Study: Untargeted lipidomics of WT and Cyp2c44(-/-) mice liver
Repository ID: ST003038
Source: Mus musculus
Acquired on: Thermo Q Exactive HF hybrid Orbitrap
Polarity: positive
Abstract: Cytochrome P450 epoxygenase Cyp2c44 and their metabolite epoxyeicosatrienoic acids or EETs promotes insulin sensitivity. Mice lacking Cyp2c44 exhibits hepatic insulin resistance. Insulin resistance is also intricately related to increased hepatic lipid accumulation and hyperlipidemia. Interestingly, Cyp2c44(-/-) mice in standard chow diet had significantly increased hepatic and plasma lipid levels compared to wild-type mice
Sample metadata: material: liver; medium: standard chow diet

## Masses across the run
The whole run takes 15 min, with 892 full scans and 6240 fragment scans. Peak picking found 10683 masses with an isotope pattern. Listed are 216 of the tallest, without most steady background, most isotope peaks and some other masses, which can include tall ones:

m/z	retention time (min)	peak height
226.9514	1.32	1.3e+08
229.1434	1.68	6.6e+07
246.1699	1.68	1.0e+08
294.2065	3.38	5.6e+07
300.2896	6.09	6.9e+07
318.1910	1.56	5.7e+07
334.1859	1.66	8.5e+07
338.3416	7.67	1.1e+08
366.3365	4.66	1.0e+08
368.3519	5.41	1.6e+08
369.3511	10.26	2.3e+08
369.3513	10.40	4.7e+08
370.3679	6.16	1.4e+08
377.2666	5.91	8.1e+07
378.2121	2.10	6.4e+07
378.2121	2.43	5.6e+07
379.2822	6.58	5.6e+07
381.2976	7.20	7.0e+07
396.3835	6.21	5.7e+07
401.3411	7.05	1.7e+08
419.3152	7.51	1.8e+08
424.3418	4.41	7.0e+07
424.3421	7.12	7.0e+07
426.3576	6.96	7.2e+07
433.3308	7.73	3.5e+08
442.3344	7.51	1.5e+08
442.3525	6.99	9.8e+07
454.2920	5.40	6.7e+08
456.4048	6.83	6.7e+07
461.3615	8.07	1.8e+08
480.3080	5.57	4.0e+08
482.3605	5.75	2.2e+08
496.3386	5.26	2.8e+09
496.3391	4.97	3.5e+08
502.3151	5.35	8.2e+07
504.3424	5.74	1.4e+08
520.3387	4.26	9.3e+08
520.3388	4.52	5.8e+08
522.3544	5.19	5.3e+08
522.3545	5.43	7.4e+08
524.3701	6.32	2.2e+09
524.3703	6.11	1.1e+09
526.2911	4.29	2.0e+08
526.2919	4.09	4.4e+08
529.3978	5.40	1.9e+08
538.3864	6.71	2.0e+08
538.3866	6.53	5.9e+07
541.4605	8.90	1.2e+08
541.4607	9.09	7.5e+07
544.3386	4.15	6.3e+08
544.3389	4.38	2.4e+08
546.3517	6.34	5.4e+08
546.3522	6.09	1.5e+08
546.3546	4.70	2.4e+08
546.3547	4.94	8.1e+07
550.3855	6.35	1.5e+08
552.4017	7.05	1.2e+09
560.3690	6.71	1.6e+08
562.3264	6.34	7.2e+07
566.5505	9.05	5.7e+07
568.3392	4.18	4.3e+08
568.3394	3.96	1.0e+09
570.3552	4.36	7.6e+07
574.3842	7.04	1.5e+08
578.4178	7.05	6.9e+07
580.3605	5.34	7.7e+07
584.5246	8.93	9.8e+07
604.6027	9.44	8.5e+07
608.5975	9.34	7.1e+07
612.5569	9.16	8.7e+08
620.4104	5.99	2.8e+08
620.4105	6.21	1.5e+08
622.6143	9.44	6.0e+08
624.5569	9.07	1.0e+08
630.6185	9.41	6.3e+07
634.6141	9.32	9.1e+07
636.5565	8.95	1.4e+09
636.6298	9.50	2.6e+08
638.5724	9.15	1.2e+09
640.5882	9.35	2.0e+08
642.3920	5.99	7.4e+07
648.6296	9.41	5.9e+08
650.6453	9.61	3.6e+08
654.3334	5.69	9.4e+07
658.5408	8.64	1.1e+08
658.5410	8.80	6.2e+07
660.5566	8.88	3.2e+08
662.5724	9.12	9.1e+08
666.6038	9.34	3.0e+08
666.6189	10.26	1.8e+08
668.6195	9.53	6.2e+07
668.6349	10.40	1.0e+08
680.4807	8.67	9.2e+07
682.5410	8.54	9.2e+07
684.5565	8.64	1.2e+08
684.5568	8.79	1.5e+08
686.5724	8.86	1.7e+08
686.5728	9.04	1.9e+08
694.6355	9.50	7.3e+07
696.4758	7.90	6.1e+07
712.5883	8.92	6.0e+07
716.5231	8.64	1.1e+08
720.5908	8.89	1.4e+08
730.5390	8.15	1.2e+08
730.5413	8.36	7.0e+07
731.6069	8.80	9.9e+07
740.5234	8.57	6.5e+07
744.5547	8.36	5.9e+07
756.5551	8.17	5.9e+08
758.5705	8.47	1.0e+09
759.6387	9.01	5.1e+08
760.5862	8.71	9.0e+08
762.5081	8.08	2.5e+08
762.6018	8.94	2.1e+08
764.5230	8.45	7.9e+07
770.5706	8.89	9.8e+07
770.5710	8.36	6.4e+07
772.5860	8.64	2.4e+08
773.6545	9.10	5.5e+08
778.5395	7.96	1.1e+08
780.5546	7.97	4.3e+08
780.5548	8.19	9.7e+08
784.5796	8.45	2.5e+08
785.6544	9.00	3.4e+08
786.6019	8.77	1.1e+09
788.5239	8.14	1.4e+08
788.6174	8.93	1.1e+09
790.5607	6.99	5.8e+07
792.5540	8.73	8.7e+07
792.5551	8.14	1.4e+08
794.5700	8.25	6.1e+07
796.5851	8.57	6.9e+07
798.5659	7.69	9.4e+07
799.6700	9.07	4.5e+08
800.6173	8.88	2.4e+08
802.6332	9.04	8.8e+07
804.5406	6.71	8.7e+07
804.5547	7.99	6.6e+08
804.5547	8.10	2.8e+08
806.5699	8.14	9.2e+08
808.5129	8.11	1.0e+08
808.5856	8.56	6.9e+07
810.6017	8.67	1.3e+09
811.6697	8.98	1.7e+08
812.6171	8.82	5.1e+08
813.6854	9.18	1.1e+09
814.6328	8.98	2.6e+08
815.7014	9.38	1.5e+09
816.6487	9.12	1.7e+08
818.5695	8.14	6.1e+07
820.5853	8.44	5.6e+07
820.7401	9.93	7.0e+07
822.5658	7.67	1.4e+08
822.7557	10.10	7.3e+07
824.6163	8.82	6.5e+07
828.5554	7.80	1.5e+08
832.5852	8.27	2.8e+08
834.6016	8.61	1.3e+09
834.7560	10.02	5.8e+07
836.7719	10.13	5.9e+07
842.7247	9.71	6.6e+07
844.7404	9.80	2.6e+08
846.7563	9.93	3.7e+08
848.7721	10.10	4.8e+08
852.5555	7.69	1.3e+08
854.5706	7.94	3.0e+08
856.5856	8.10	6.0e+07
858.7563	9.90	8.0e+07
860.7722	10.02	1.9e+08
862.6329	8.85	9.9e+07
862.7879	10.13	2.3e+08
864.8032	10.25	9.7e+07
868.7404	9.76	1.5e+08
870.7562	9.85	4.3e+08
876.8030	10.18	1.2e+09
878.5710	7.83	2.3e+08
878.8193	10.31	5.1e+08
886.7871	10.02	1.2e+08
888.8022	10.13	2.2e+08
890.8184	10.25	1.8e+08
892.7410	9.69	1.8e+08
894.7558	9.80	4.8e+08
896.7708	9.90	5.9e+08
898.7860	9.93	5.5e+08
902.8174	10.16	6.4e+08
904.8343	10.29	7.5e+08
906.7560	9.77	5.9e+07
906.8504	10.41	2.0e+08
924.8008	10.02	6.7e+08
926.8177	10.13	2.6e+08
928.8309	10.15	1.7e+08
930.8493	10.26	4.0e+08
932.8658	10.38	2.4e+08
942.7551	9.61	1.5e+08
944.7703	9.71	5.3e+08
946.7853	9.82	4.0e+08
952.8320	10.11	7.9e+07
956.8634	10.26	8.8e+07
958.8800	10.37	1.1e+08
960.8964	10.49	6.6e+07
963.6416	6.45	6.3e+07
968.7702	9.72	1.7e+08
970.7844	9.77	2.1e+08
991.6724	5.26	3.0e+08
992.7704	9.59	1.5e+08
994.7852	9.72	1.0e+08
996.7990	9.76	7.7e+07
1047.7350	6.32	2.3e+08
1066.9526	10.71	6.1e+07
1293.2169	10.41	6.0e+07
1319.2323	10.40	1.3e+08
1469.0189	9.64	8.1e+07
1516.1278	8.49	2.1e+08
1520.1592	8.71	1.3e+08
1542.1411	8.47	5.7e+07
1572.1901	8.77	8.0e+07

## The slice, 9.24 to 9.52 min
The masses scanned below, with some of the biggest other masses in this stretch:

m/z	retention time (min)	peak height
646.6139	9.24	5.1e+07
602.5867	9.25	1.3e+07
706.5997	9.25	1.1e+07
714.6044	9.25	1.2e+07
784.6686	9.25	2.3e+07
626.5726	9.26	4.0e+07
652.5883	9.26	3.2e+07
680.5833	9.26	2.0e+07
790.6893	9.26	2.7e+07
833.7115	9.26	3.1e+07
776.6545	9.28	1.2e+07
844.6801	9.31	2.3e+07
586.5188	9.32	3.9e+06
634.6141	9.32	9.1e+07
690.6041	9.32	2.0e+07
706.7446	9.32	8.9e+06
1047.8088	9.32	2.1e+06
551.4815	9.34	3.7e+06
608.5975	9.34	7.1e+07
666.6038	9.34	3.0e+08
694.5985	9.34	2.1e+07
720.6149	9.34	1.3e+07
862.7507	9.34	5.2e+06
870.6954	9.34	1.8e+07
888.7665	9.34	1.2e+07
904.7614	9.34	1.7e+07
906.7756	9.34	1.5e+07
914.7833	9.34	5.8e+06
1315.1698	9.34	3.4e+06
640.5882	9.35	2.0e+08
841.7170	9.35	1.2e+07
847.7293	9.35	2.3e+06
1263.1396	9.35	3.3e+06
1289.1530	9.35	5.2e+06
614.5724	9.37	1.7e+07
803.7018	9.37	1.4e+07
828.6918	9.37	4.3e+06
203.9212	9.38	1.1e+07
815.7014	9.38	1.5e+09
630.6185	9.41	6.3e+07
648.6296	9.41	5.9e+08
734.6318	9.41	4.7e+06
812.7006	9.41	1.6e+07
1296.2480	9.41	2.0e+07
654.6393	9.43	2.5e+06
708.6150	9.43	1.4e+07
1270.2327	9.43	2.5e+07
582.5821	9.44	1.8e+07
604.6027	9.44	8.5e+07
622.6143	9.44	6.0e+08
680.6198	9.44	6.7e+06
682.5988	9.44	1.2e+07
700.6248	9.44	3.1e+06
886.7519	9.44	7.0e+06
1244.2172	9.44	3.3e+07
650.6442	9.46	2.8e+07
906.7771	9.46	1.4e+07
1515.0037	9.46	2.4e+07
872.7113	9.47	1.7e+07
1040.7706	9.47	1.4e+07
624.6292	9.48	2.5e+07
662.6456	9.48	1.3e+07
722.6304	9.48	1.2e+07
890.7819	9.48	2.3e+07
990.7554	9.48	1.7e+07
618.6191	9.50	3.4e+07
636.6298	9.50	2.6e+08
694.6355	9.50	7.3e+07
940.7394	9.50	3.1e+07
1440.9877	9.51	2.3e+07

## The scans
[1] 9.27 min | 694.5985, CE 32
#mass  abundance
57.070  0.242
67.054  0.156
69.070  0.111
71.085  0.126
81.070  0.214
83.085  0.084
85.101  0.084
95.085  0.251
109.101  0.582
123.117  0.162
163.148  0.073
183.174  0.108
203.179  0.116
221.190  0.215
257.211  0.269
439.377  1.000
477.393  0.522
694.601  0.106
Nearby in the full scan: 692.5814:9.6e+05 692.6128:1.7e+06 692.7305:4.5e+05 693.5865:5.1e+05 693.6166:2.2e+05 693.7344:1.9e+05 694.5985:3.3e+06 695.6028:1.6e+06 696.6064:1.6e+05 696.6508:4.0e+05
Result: Lipid: TG 39:2 (C42H76O6, [M+NH4]+).
Assigned peaks:
57.070: C4H9+
67.054: C5H7+
69.070: C5H9+
71.085: C5H11+
81.070: C6H9+
83.085: C6H11+
85.101: C6H13+
95.085: C7H11+
109.101: C8H13+
163.148: C12H19+
183.174: C12H23O+
203.179: C15H23+
221.190: C15H25O+
257.211: C15H29O3+
439.377: C27H51O4+
477.393: C30H53O4+
694.601: C42H80NO6+ (precursor)

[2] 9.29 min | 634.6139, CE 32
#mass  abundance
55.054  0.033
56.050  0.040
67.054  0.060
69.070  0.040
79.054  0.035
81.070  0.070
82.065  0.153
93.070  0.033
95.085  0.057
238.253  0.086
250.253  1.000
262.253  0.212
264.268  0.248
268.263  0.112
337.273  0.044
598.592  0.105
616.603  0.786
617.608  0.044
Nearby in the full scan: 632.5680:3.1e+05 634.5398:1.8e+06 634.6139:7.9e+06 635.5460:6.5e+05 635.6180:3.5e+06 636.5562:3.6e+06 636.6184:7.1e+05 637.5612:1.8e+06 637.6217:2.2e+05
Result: Ion C41H80NO3+, likely [M+H]+ of C41H79NO3; structure open. (p = 0.95).
Assigned peaks:
56.050: C3H6N+
67.054: C5H7+
69.070: C5H9+
81.070: C6H9+
82.065: C5H8N+
95.085: C7H11+
238.253: C16H32N+
250.253: C17H32N+
262.253: C18H32N+
264.268: C18H34N+
268.263: C17H34NO+
337.273: C21H37O3+
598.592: C41H76NO+ (loss of 2 H2O)
616.603: C41H78NO2+ (loss of H2O)

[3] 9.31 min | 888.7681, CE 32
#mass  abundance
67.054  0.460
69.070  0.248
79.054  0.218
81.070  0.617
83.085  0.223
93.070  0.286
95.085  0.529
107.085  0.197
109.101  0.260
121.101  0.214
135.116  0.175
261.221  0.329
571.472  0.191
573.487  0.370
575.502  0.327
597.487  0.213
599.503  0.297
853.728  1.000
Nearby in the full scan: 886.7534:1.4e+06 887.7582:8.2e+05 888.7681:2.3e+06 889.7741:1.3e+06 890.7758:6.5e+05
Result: Best ion formula, uncertain: C55H102NO7+.
Assigned peaks:
67.054: C5H7+
69.070: C5H9+
79.054: C6H7+
81.070: C6H9+
83.085: C6H11+
93.070: C7H9+
95.085: C7H11+
107.085: C8H11+
109.101: C8H13+
135.116: C10H15+
261.221: C18H29O+
571.472: C37H63O4+
573.487: C37H65O4+
575.502: C37H67O4+
599.503: C39H67O4+
853.728: C55H97O6+ (loss of H2O + NH3)

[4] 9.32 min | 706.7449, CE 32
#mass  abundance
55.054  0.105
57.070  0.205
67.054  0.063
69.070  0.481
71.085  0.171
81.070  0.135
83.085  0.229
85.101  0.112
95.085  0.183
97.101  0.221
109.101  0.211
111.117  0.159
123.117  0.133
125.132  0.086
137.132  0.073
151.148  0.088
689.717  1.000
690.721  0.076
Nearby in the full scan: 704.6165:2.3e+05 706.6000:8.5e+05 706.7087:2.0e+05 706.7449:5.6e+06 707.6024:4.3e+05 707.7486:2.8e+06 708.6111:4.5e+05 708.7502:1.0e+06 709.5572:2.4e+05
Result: Losses from the precursor: NH3 to 689.717. Fragments with one fitting formula: 151.148 C11H19+, 137.132 C10H17+, 125.132 C9H17+, 111.117 C8H15+, 109.101 C8H13+, 97.101 C7H13+, 95.085 C7H11+, 85.101 C6H13+, 83.085 C6H11+, 81.070 C6H9+, 71.085 C5H11+, 69.070 C5H9+, 67.054 C5H7+, 57.070 C4H9+, 55.054 C4H7+. Formula: undetermined. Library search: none.

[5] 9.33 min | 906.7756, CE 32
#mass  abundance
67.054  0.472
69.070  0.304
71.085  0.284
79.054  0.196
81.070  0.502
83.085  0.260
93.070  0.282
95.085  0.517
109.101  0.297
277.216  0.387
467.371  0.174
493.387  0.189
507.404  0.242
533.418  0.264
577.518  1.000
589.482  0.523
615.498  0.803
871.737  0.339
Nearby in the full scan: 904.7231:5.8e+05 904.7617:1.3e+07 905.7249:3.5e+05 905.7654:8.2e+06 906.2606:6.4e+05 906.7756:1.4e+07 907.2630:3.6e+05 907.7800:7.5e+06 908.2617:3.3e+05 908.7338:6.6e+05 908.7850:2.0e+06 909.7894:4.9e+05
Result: Best ion formula, uncertain: C55H104NO8+.
Assigned peaks:
67.054: C5H7+
69.070: C5H9+
71.085: C5H11+
79.054: C6H7+
81.070: C6H9+
83.085: C6H11+
93.070: C7H9+
95.085: C7H11+
109.101: C8H13+
277.216: C18H29O2+
467.371: C28H51O5+
493.387: C30H53O5+
507.404: C31H55O5+
533.418: C33H57O5+
577.518: C37H69O4+
589.482: C37H65O5+
871.737: C55H99O7+ (loss of H2O + NH3)

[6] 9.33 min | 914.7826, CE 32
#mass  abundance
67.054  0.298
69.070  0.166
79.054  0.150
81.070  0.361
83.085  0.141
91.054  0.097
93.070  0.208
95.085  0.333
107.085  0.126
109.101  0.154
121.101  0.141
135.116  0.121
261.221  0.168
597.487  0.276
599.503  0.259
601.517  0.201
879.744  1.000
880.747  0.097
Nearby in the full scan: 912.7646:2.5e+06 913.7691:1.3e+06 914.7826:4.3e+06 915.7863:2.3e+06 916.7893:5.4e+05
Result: Ion C57H104NO7+, likely [M+NH4]+ of C57H100O7; structure open. (p = 0.95).
Assigned peaks:
67.054: C5H7+
69.070: C5H9+
79.054: C6H7+
81.070: C6H9+
83.085: C6H11+
91.054: C7H7+
93.070: C7H9+
95.085: C7H11+
107.085: C8H11+
109.101: C8H13+
135.116: C10H15+
261.221: C18H29O+
597.487: C39H65O4+
599.503: C39H67O4+
601.517: C39H69O4+
879.744: C57H99O6+ (loss of H2O + NH3)

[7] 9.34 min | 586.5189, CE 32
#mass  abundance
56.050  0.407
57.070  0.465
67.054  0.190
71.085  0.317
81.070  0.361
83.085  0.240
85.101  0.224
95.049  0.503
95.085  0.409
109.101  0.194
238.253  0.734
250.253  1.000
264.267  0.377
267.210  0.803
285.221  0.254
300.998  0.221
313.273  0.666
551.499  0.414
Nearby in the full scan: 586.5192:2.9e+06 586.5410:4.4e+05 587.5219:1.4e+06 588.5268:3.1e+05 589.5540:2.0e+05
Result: Best ion formula, uncertain: C38H68NO3+. Another ion of the same compound would help confirm this. (p = 0.84).
Assigned peaks:
57.070: C4H9+
67.054: C5H7+
71.085: C5H11+
81.070: C6H9+
83.085: C6H11+
85.101: C6H13+
95.049: C6H7O+
95.085: C7H11+
109.101: C8H13+
238.253: C16H32N+
250.253: C17H32N+
264.267: C18H34N+
267.210: C20H27+
285.221: C20H29O+
313.273: C19H37O3+

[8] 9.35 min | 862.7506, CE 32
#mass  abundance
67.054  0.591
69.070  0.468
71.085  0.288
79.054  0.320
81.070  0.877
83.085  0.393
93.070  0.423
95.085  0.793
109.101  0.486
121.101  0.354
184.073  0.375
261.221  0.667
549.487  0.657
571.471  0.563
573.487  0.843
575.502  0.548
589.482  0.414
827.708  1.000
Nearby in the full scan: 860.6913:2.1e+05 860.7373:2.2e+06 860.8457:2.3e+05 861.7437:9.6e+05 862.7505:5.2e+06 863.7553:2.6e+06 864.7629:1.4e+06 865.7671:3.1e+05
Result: Losses from the precursor: H2O + NH3 to 827.708. Fragments with one fitting formula: 109.101 C8H13+, 95.085 C7H11+, 93.070 C7H9+, 83.085 C6H11+, 81.070 C6H9+, 79.054 C6H7+, 71.085 C5H11+, 69.070 C5H9+, 67.054 C5H7+. Formula: undetermined. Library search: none.

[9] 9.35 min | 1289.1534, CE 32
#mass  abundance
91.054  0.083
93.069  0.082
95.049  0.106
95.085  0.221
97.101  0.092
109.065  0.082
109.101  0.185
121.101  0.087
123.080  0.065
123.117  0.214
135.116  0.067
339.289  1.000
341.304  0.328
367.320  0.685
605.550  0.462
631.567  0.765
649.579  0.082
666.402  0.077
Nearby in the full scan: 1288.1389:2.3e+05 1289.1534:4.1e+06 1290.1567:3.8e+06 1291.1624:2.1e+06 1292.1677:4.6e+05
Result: Fragments with one fitting formula: 135.116 C10H15+, 109.101 C8H13+, 97.101 C7H13+, 95.085 C7H11+, 93.069 C7H9+, 91.054 C7H7+. Formula: undetermined. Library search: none.

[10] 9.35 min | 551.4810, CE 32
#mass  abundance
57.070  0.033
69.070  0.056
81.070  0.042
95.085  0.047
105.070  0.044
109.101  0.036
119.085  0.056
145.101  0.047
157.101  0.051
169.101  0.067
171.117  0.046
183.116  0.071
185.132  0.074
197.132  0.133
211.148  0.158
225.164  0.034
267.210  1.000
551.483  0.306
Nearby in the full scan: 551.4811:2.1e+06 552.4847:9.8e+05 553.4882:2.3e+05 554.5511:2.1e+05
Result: Best ion formula, uncertain: C38H63O2+. (p = 0.55).
Chance of each structure for C38H62O2 [M+H]+:
CCCCCCCCCCCCCCCCCC(=O)OCC=C(C)C=CC=C(C)C=CC1=C(C)C=CCC1(C)C (in silico) (0.18)
other (0.82)
Assigned peaks:
69.070: C5H9+
81.070: C6H9+
95.085: C7H11+
105.070: C8H9+
119.085: C9H11+
145.101: C11H13+
157.101: C12H13+
169.101: C13H13+
171.117: C13H15+
183.116: C14H15+
185.132: C14H17+
197.132: C15H17+
211.148: C16H19+
267.210: C20H27+
551.483: C38H63O2+ (precursor)

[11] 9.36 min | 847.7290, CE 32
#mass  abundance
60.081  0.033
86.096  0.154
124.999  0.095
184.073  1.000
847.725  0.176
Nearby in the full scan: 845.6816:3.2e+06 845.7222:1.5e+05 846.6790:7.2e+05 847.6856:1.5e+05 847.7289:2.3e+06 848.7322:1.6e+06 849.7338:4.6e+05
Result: Best ion formula, uncertain: C48H100N2O7P+. (p = 0.82).
Assigned peaks:
86.096: C5H12N+
124.999: C2H6O4P+
184.073: C5H15NO4P+
847.725: C48H100N2O7P+ (precursor)

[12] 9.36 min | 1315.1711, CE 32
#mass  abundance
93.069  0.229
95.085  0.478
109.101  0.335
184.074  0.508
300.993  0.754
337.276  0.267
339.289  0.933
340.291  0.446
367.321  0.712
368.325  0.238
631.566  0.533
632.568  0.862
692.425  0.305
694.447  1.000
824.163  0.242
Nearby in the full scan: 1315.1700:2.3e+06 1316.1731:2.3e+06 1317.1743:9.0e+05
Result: Fragments with one fitting formula: 109.101 C8H13+, 95.085 C7H11+, 93.069 C7H9+. Formula: undetermined. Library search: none.

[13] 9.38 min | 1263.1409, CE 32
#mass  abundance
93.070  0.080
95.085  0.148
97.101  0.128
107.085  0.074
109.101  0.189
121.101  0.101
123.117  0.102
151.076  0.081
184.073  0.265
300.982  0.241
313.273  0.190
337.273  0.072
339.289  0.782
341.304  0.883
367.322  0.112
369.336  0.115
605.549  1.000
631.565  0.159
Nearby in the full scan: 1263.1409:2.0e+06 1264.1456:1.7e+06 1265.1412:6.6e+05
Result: The ion is C78H152NO10+. Another ion of the same compound would help confirm this. (p = 0.98).
Assigned peaks:
93.070: C7H9+
95.085: C7H11+
97.101: C7H13+
107.085: C8H11+
109.101: C8H13+
313.273: C19H37O3+
337.273: C21H37O3+
339.289: C21H39O3+
341.304: C21H41O3+
367.322: C23H43O3+
369.336: C23H45O3+

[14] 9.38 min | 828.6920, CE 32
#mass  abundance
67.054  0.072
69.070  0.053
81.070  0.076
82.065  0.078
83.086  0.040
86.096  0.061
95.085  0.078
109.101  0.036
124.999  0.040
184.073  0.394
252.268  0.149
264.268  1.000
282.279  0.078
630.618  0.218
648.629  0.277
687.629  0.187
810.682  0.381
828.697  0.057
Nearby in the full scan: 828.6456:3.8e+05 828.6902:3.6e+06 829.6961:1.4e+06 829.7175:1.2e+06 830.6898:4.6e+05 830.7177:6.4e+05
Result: Losses from the precursor: H2O to 810.682, C6H12O6 to 648.629. Fragments with one fitting formula: 95.085 C7H11+, 86.096 C5H12N+, 82.065 C5H8N+, 81.070 C6H9+, 69.070 C5H9+, 67.054 C5H7+. Formula: undetermined. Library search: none.

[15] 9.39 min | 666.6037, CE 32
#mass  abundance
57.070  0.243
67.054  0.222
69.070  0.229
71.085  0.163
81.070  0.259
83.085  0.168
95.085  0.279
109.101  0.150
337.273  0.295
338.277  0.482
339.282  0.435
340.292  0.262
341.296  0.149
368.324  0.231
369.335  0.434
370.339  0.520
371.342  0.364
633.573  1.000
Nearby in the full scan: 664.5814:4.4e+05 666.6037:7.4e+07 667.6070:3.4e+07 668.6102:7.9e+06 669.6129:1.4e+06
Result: The ion is C41H80NO5+.

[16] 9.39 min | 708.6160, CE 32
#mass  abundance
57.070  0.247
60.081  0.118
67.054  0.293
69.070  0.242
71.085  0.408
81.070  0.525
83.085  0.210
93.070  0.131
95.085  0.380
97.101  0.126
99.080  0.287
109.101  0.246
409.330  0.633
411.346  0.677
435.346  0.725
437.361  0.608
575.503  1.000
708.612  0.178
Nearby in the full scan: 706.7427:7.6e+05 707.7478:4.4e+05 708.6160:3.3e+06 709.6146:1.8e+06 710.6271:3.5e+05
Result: Best ion formula, uncertain: C43H82NO6+. (p = 0.78).
Assigned peaks:
57.070: C4H9+
67.054: C5H7+
69.070: C5H9+
71.085: C5H11+
81.070: C6H9+
83.085: C6H11+
93.070: C7H9+
95.085: C7H11+
97.101: C7H13+
99.080: C6H11O+
109.101: C8H13+
409.330: C25H45O4+
411.346: C25H47O4+
435.346: C27H47O4+
437.361: C27H49O4+
575.503: C37H67O4+
708.612: C43H82NO6+ (precursor)

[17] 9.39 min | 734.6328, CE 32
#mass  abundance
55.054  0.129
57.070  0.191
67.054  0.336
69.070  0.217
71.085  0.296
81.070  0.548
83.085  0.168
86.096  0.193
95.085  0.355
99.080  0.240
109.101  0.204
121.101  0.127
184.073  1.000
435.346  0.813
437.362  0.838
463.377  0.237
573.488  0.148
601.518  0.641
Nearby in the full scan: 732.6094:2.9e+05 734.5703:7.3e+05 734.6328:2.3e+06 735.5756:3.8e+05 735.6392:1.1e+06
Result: Precursor ion composition C45H84NO6+; no structure assigned.
Assigned peaks:
55.054: C4H7+
57.070: C4H9+
67.054: C5H7+
69.070: C5H9+
71.085: C5H11+
81.070: C6H9+
83.085: C6H11+
86.096: C5H12N+
95.085: C7H11+
99.080: C6H11O+
109.101: C8H13+
435.346: C27H47O4+
437.362: C27H49O4+
463.377: C29H51O4+
573.488: C37H65O4+
601.518: C39H69O4+

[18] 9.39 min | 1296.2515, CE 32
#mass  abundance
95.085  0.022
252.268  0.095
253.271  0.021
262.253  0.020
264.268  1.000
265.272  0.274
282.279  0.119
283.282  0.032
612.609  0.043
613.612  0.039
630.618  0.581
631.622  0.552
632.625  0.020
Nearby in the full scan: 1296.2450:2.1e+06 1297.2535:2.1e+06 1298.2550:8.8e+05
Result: The ion is C84H163N2O6+. Some main peaks are unassigned, so the spectrum may be mixed.

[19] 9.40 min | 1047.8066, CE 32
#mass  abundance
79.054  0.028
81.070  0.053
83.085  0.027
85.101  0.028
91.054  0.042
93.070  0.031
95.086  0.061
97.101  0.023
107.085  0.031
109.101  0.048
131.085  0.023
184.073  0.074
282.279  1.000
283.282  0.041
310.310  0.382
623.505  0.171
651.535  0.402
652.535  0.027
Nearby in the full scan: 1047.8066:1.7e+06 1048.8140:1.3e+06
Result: Fragments with one fitting formula: 95.086 C7H11+, 81.070 C6H9+. Formula: undetermined. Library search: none.

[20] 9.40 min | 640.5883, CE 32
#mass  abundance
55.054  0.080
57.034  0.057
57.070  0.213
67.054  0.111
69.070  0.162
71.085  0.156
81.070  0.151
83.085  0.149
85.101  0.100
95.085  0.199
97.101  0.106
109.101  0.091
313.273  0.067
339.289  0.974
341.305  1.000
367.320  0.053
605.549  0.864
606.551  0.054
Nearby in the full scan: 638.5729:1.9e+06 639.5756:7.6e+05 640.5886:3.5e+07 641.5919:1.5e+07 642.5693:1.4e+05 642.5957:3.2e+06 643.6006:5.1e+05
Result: Lipid: DG 18:0_18:1 (C39H74O5, [M+NH4]+).
Assigned peaks:
55.054: C4H7+
57.034: C3H5O+
57.070: C4H9+
67.054: C5H7+
69.070: C5H9+
71.085: C5H11+
81.070: C6H9+
83.085: C6H11+
85.101: C6H13+
95.085: C7H11+
97.101: C7H13+
109.101: C8H13+
313.273: C19H37O3+
339.289: C21H39O3+
341.305: C21H41O3+
367.320: C23H43O3+
605.549: C39H73O4+ (loss of H2O + NH3)

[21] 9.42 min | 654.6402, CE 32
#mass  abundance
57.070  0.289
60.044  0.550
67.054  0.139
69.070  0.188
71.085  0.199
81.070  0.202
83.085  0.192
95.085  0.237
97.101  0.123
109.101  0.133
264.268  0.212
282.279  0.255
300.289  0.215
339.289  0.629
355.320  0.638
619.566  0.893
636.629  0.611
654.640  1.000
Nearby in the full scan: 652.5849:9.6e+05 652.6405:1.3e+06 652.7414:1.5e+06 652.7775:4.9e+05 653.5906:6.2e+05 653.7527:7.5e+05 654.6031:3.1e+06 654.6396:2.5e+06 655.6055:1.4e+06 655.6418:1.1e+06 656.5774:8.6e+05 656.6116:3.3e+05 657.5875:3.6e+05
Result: The ion is C41H84NO4+. (p = 1.00) The spectrum may be mixed.
Assigned peaks:
57.070: C4H9+
60.044: C2H6NO+
67.054: C5H7+
69.070: C5H9+
71.085: C5H11+
81.070: C6H9+
83.085: C6H11+
95.085: C7H11+
97.101: C7H13+
109.101: C8H13+
264.268: C18H34N+
282.279: C18H36NO+
300.289: C18H38NO2+
339.289: C21H39O3+
355.320: C22H43O3+
636.629: C41H82NO3+ (loss of H2O)
654.640: C41H84NO4+ (precursor)

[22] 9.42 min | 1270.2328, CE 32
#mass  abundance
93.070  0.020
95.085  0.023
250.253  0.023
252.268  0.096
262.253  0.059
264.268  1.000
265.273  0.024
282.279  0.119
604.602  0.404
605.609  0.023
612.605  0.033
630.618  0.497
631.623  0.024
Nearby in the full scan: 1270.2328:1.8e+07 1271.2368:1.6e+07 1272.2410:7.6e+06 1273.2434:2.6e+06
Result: Best ion formula, uncertain: C80H162N2NaO6+. Another ion of the same compound would help confirm this. (p = 0.51).
Assigned peaks:
252.268: C17H34N+
262.253: C18H32N+
264.268: C18H34N+
282.279: C18H36NO+

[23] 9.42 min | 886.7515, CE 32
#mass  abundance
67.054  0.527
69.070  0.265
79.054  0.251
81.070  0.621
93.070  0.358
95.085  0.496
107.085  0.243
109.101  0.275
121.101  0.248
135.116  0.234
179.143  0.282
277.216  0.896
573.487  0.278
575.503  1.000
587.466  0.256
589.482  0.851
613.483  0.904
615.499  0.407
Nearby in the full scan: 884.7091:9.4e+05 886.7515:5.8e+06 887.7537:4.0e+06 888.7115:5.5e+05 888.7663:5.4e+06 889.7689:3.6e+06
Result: Best ion formula, uncertain: C55H100NO7+.
Assigned peaks:
67.054: C5H7+
69.070: C5H9+
79.054: C6H7+
81.070: C6H9+
93.070: C7H9+
95.085: C7H11+
107.085: C8H11+
109.101: C8H13+
135.116: C10H15+
179.143: C12H19O+
277.216: C18H29O2+
573.487: C37H65O4+
575.503: C37H67O4+
587.466: C37H63O5+
589.482: C37H65O5+
613.483: C39H65O5+
615.499: C39H67O5+

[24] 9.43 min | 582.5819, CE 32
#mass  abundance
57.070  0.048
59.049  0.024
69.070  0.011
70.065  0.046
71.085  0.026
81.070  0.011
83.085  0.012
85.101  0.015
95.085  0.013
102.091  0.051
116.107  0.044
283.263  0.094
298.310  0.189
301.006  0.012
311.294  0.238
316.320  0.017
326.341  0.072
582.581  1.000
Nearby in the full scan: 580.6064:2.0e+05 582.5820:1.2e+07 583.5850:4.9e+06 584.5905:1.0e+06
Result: Candidate ion formulas, none certain: C37H76NO3+ 0.82. If right, neutral C37H75NO3, [M+H]+. Under C37H76NO3+: peaks explained: 326.341 C21H44NO+, 316.320 C19H42NO2+, 311.294 C20H39O2+, 298.310 C19H40NO+, 283.263 C18H35O2+, 116.107 C6H14NO+, 102.091 C5H12NO+, 95.085 C7H11+, 85.101 C6H13+, 83.085 C6H11+, 81.070 C6H9+, 71.085 C5H11+, 70.065 C4H8N+, 69.070 C5H9+, 59.049 C3H7O+, 57.070 C4H9+. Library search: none.

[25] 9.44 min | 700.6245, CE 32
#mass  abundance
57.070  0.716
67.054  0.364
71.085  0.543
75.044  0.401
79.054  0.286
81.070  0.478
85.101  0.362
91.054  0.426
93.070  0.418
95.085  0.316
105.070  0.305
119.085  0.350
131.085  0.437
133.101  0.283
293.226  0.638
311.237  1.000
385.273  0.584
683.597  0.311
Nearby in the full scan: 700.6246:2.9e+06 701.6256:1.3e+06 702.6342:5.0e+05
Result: Best ion formula, uncertain: C43H83NNaO4+. Another ion of the same compound would help confirm this. (p = 0.66).
Assigned peaks:
57.070: C4H9+
67.054: C5H7+
71.085: C5H11+
75.044: C3H7O2+
79.054: C6H7+
81.070: C6H9+
85.101: C6H13+
91.054: C7H7+
93.070: C7H9+
95.085: C7H11+
105.070: C8H9+
119.085: C9H11+
131.085: C10H11+
133.101: C10H13+
293.226: C22H29+
311.237: C22H31O+
683.597: C43H80NaO4+ (loss of NH3)

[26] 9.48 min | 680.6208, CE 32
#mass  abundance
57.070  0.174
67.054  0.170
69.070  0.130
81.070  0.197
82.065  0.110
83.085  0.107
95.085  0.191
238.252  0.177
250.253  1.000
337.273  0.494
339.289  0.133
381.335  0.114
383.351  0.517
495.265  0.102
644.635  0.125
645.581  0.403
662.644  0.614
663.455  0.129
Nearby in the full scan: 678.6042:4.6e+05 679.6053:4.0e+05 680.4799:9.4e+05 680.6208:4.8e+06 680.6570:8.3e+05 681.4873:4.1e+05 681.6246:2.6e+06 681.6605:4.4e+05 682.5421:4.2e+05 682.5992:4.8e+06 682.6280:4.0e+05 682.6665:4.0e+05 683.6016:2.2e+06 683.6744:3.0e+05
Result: Best ion formula, uncertain: C42H82NO5+. (p = 0.86).
Assigned peaks:
57.070: C4H9+
67.054: C5H7+
69.070: C5H9+
81.070: C6H9+
83.085: C6H11+
95.085: C7H11+
238.252: C16H32N+
250.253: C17H32N+
337.273: C21H37O3+
339.289: C21H39O3+
381.335: C24H45O3+
383.351: C24H47O3+
645.581: C42H77O4+ (loss of H2O + NH3)

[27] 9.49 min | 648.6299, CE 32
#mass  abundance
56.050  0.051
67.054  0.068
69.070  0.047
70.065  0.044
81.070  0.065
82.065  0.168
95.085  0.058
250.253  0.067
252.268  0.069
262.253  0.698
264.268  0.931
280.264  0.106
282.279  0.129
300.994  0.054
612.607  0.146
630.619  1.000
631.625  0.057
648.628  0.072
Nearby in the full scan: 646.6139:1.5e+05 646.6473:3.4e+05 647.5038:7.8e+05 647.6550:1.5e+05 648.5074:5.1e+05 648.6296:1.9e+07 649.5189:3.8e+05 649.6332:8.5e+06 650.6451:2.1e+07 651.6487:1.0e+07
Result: Cer 42:2;O2, C42H81NO3, [M+H]+; ceramide by its class-specific fragments.
Assigned peaks:
56.050: C3H6N+
67.054: C5H7+
69.070: C5H9+
70.065: C4H8N+
81.070: C6H9+
82.065: C5H8N+
95.085: C7H11+
250.253: C17H32N+
252.268: C17H34N+
262.253: C18H32N+
264.268: C18H34N+
280.264: C18H34NO+
282.279: C18H36NO+
612.607: C42H78NO+ (loss of 2 H2O)
630.619: C42H80NO2+ (loss of H2O)
648.628: C42H82NO3+ (precursor)

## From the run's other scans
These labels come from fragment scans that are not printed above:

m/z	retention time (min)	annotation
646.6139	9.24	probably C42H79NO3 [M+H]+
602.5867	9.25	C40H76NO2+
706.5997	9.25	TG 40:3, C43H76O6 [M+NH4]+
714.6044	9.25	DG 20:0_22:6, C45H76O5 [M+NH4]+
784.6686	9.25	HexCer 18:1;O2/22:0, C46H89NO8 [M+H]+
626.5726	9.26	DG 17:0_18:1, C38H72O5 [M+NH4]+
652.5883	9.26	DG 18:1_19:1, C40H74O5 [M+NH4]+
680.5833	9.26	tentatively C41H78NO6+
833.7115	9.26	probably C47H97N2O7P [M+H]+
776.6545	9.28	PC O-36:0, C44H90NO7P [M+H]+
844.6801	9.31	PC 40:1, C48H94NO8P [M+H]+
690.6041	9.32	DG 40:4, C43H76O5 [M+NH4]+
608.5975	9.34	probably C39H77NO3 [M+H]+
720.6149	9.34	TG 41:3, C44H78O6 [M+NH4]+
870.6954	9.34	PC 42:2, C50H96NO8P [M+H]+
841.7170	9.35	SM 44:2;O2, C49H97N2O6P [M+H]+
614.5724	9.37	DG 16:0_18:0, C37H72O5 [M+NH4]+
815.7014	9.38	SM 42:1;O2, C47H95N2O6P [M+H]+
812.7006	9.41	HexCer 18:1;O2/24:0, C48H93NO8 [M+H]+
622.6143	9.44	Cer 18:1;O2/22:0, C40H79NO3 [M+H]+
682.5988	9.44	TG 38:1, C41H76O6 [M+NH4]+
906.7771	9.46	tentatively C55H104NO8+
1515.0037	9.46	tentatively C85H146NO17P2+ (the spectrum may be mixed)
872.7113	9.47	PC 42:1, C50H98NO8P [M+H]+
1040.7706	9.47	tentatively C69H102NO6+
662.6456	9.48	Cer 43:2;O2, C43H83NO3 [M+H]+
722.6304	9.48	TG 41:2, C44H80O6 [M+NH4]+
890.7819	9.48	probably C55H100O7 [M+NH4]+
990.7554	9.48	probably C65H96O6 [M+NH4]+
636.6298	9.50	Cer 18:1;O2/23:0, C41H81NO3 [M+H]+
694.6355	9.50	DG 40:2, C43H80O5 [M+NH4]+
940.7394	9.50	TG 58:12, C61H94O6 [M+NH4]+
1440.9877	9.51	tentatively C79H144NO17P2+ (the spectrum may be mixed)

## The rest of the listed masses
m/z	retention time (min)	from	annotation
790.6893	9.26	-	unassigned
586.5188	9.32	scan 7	tentatively C38H68NO3+
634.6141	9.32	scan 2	probably C41H79NO3 [M+H]+
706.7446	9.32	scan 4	unassigned
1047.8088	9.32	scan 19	unassigned
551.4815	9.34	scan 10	tentatively C38H63O2+
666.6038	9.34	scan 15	probably C41H80NO5+
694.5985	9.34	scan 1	TG 39:2, C42H76O6 [M+NH4]+
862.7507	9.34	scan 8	unassigned
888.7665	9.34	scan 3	tentatively C55H102NO7+
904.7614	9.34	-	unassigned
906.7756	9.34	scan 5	tentatively C55H104NO8+
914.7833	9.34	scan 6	probably C57H100O7 [M+NH4]+
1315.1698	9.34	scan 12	unassigned
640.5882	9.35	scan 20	DG 18:0_18:1, C39H74O5 [M+NH4]+
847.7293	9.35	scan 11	tentatively C48H100N2O7P+
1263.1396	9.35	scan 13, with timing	probably [2M+NH4]+ of the molecule that gives 640.5882 (DG 18:0_18:1)
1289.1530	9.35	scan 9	unassigned
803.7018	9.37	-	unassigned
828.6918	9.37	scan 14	unassigned
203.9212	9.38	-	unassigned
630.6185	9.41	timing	probably [M+H-H2O]+ of the molecule that gives 648.6296 (Cer 42:2;O2)
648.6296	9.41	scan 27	Cer 42:2;O2, C42H81NO3 [M+H]+
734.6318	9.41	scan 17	C45H84NO6+
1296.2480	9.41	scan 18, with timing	probably [2M+H]+ of the molecule that gives 648.6296 (Cer 42:2;O2)
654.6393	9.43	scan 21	C41H84NO4+ (the spectrum may be mixed)
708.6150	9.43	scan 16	tentatively C43H82NO6+
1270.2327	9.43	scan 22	tentatively C80H162N2NaO6+
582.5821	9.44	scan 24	unassigned
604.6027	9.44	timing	probably [M+H-H2O]+ of the molecule that gives 622.6143 (Cer 18:1;O2/22:0)
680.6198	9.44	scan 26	tentatively C42H82NO5+
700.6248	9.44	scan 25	tentatively C43H83NNaO4+
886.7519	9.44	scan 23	tentatively C55H100NO7+
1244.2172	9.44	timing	probably [2M+H]+ of the molecule that gives 622.6143 (Cer 18:1;O2/22:0)
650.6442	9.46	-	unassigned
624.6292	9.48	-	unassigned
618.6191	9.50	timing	probably [M+H-H2O]+ of the molecule that gives 636.6298 (Cer 18:1;O2/23:0)

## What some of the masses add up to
- At 9.35 min, 2 masses probably come from one molecule, DG 18:0_18:1 (C39H74O5): 640.5882 [M+NH4]+ and 1263.1396 [2M+NH4]+.
- At 9.41 min, 3 masses probably come from one molecule, Cer 42:2;O2 (C42H81NO3): 648.6296 [M+H]+, 630.6185 [M+H-H2O]+ and 1296.2480 [2M+H]+.
- At 9.44 min, 3 masses probably come from one molecule, Cer 18:1;O2/22:0 (C40H79NO3): 622.6143 [M+H]+, 604.6027 [M+H-H2O]+ and 1244.2172 [2M+H]+.
- At 9.50 min, 2 masses probably come from one molecule, Cer 18:1;O2/23:0 (C41H81NO3): 636.6298 [M+H]+ and 618.6191 [M+H-H2O]+.